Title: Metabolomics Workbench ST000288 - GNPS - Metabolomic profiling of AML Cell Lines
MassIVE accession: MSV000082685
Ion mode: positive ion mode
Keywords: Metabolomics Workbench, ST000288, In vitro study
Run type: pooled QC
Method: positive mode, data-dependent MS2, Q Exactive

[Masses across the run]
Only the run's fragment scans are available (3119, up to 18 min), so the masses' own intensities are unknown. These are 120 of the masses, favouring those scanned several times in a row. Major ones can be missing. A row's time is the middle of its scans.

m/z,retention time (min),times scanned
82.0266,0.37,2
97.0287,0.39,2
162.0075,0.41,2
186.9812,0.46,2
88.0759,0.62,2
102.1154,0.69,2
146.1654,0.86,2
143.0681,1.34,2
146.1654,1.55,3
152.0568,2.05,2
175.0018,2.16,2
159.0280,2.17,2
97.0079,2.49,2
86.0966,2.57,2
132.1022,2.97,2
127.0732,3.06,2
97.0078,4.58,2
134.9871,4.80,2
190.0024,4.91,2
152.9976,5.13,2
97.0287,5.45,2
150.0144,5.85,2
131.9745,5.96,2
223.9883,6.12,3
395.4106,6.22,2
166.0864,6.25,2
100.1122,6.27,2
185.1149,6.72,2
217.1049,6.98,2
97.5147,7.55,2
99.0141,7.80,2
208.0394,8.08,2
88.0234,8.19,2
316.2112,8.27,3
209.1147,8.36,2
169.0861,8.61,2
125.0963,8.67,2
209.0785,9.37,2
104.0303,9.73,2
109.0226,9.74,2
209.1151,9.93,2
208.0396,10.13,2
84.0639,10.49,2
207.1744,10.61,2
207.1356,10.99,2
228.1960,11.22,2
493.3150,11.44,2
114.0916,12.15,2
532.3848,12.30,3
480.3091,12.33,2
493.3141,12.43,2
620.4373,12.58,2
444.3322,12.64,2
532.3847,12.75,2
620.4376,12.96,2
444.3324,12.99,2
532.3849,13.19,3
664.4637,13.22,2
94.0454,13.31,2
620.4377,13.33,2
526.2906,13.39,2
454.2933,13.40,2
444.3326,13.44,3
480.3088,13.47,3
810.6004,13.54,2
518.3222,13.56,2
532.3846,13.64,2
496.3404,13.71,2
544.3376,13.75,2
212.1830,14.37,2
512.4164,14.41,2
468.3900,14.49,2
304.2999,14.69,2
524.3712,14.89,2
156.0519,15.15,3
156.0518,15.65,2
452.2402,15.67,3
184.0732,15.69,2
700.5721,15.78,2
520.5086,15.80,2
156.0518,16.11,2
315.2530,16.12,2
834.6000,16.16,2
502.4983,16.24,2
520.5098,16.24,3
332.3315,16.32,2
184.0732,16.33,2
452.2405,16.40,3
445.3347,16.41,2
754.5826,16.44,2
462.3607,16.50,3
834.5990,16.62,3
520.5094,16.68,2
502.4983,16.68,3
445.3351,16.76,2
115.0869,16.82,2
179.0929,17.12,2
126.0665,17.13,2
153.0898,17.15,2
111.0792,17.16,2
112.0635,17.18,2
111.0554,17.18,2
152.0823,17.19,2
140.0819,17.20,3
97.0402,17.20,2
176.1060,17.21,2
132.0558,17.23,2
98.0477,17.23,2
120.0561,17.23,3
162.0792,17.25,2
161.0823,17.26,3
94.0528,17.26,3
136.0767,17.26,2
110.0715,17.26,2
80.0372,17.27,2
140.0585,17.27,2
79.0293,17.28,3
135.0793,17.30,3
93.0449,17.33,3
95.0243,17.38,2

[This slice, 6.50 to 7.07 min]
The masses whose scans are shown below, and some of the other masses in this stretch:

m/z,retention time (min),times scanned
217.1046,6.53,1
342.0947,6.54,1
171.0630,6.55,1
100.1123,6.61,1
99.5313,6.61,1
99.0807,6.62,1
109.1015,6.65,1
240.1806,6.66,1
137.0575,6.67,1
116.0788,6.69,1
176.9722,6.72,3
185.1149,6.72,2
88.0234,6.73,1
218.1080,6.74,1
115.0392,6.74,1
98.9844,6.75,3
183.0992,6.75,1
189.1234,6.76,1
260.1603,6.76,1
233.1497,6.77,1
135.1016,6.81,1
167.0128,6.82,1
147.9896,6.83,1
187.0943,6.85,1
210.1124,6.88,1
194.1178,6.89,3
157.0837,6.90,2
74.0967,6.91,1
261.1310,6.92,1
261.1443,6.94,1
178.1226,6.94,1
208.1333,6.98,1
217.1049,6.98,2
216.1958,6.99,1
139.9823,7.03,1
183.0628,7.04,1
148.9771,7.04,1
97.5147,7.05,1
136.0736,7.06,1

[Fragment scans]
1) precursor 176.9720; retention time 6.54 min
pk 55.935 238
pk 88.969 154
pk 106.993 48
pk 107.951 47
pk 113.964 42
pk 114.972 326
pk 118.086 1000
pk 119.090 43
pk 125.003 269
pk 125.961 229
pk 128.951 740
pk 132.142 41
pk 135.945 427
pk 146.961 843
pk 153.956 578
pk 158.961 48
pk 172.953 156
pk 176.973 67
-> Reads as inorganic or metal-containing ion. (p = 0.80)

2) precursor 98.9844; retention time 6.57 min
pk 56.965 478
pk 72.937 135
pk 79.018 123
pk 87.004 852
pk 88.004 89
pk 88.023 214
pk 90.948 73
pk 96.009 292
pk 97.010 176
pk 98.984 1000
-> Best ion formula, uncertain: C2H4KO2+. Much of the strong signal is not assigned to this ion.

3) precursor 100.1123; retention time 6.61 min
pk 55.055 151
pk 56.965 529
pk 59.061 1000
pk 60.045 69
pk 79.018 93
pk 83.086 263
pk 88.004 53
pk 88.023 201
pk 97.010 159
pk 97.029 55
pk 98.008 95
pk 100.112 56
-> Composition C6H14N+; not identified further. Much of the strong signal is not assigned to this ion.

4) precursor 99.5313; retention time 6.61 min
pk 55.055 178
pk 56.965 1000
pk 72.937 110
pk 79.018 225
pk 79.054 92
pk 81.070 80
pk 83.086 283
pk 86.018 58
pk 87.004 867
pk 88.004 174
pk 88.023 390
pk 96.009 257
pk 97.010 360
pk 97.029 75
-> No annotation.

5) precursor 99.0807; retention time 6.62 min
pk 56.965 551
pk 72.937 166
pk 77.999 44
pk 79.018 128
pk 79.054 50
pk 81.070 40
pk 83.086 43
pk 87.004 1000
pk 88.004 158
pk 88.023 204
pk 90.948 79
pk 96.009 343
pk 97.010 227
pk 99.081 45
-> Best ion formula, uncertain: C6H11O+. This spectrum alone may not be enough to confirm it. Much of the strong signal is not assigned to this ion.

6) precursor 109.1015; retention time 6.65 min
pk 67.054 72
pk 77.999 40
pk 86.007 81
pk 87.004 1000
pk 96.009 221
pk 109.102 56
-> Best ion formula, uncertain: C8H13+. This spectrum alone may not be enough to confirm it. Much of the strong signal is not assigned to this ion.

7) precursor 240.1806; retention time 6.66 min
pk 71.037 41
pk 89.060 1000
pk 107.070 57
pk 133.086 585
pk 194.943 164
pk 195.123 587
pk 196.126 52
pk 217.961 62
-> Likely formula C10H22O5 ([M+NH4]+, ion C10H26NO5+). (p = 0.76).
Possible structures for C10H22O5 [M+NH4]+ (probability): 3,6,9,12-Tetraoxatetradecan-1-ol, CCOCCOCCOCCOCCO, p=0.48; not listed, p=0.52
Peak formulas, by exact mass: m/z 89.060 C4H9O2+; m/z 107.070 C4H11O3+; m/z 195.123 C8H19O5+

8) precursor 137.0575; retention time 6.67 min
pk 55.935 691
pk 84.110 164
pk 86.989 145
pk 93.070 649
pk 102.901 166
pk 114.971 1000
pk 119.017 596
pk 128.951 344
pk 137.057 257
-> Composition C6H10NaO2+; not identified further. Another ion of the same compound would help confirm this.

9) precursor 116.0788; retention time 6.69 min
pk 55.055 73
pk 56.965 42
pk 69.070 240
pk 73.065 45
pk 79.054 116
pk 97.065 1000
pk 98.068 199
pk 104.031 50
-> Likely formula C6H10O2 ([M+H]+, ion C6H11O2+). The selected precursor is its M+1 isotope peak. (p = 0.91)

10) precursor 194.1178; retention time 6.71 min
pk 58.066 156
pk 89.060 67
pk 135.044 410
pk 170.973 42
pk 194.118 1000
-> [M]+ of C11H16NO2; best candidate, uncertain: (4-carboxyphenyl)methyl-trimethylazanium, C[N+](C)(C)Cc1ccc(C(=O)O)cc1. (p = 0.56).
Possible structures for C11H16NO2 [M]+ (probability): (4-carboxyphenyl)methyl-trimethylazanium, C[N+](C)(C)Cc1ccc(C(=O)O)cc1, p=0.56; (3-carboxyphenyl)methyl-trimethylazanium, C[N+](C)(C)Cc1cccc(C(=O)O)c1, p=0.06; not listed, p=0.38
Peak formulas, by exact mass: m/z 58.066 C3H8N+; m/z 135.044 C8H7O2+; m/z 194.118 C11H16NO2+ precursor

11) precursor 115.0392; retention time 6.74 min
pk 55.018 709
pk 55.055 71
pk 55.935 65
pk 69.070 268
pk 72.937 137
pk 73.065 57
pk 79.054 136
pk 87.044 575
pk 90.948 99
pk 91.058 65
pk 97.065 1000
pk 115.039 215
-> Composition C5H7O3+; not identified further.

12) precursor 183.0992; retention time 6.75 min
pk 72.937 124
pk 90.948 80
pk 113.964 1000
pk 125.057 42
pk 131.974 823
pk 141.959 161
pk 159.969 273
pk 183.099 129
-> Reads as inorganic or metal-containing ion. (p = 0.80)

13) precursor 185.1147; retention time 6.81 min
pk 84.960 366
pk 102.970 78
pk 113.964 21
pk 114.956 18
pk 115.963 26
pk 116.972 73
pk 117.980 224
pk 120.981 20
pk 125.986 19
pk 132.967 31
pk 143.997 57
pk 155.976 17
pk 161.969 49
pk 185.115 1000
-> Reads as inorganic or metal-containing ion. A better scan would help confirm this. (p = 0.78)

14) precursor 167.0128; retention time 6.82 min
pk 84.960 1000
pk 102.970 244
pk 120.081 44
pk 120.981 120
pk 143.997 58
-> Reads as inorganic or metal-containing ion. (p = 0.80)

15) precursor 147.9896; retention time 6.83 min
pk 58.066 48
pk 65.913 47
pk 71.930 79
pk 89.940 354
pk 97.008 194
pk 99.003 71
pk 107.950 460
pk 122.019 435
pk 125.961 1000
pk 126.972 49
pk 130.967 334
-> Reads as inorganic or metal-containing ion. (p = 0.80)

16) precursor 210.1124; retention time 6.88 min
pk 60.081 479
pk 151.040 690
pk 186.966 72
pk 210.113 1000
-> Likely formula C11H15NO3 ([M+H]+, ion C11H16NO3+). (p = 0.84).
Possible structures (probability): 6-[[ethyl(methyl)amino]methyl]-1,3-benzodioxol-5-ol, CCN(C)Cc1cc2c(cc1O)OCO2 as [M+H]+, p=0.11; 2-(4-hydroxyphenyl)-2-(propylamino)acetic acid, CCCNC(C(=O)O)c1ccc(O)cc1 as [M+H]+, p=0.05; [2-(3,4-dihydroxyphenyl)-2-oxoethyl]-trimethylammonium, C[N+](C)(C)CC(=O)c1ccc(O)c(O)c1 as [M]+, p=0.04; not listed, p=0.80
Peak formulas, by exact mass: m/z 60.081 C3H10N+; m/z 151.040 C8H7O3+; m/z 210.113 C11H16NO3+ precursor

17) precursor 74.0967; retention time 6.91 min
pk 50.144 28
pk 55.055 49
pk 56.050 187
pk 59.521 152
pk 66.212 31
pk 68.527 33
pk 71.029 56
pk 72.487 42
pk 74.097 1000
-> Best ion formula, uncertain: C4H12N+.

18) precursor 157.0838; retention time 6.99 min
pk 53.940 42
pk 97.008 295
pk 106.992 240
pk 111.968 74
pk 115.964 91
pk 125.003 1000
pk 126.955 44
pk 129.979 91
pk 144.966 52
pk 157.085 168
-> Best ion formula, uncertain: C6H14NaO3+. Another ion of the same compound would help confirm this. Much of the strong signal is not assigned to this ion.

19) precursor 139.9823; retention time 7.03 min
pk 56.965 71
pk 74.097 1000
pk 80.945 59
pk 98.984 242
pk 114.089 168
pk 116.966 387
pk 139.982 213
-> Reads as inorganic or metal-containing ion. (p = 0.80)

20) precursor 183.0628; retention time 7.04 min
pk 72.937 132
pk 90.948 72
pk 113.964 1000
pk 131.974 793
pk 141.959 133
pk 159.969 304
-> Best ion formula, uncertain: C7H12NaO4+. Much of the strong signal is not assigned to this ion.

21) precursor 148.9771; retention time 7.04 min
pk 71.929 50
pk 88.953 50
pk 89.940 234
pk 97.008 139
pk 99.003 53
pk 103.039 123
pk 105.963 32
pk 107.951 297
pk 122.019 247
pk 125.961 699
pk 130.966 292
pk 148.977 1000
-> Reads as inorganic or metal-containing ion. (p = 0.80)

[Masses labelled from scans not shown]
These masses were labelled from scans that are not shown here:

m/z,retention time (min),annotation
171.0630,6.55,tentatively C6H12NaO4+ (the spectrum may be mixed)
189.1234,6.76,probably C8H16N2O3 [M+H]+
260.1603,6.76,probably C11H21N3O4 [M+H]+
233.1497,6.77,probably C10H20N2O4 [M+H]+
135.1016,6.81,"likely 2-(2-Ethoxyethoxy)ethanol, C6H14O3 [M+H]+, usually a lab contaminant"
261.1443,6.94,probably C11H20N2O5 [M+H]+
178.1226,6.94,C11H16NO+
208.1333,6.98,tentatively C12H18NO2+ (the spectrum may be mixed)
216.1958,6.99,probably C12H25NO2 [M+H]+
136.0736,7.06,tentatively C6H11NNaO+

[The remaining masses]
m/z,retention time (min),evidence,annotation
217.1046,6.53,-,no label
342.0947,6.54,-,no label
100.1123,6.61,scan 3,probably C6H14N+ (the spectrum may be mixed)
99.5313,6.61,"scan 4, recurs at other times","no label (perhaps background, or a peak's tail)"
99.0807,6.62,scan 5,tentatively C6H11O+ (the spectrum may be mixed)
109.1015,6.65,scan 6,tentatively C8H13+ (the spectrum may be mixed)
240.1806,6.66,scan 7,probably C10H22O5 [M+NH4]+
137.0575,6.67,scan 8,probably C6H10NaO2+
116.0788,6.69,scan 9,perhaps an isotope peak of C6H11O2+
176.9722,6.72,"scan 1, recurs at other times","probably an inorganic or metal-containing ion (perhaps background, or a peak's tail)"
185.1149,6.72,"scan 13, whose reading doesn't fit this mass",no label
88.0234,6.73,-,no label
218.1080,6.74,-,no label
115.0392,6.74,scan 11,probably C5H7O3+
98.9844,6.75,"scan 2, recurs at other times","tentatively C2H4KO2+ (the spectrum may be mixed) (perhaps background, or a peak's tail)"
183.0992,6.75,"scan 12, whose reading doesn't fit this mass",no label
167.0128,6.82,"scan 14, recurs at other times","probably an inorganic or metal-containing ion (perhaps background, or a peak's tail)"
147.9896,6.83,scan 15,probably an inorganic or metal-containing ion
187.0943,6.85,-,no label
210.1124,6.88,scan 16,probably C11H15NO3 [M+H]+
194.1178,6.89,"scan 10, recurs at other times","tentatively (4-carboxyphenyl)methyl-trimethylazanium, C11H16NO2 [M]+, usually a lab contaminant (perhaps background, or a peak's tail)"
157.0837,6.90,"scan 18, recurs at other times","tentatively C6H14NaO3+ (the spectrum may be mixed) (perhaps background, or a peak's tail)"
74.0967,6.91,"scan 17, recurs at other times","tentatively C4H12N+ (perhaps background, or a peak's tail)"
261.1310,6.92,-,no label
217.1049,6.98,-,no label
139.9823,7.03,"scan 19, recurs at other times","probably an inorganic or metal-containing ion (perhaps background, or a peak's tail)"
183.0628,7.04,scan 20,tentatively C7H12NaO4+ (the spectrum may be mixed)
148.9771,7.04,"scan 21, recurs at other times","probably an inorganic or metal-containing ion (perhaps background, or a peak's tail)"
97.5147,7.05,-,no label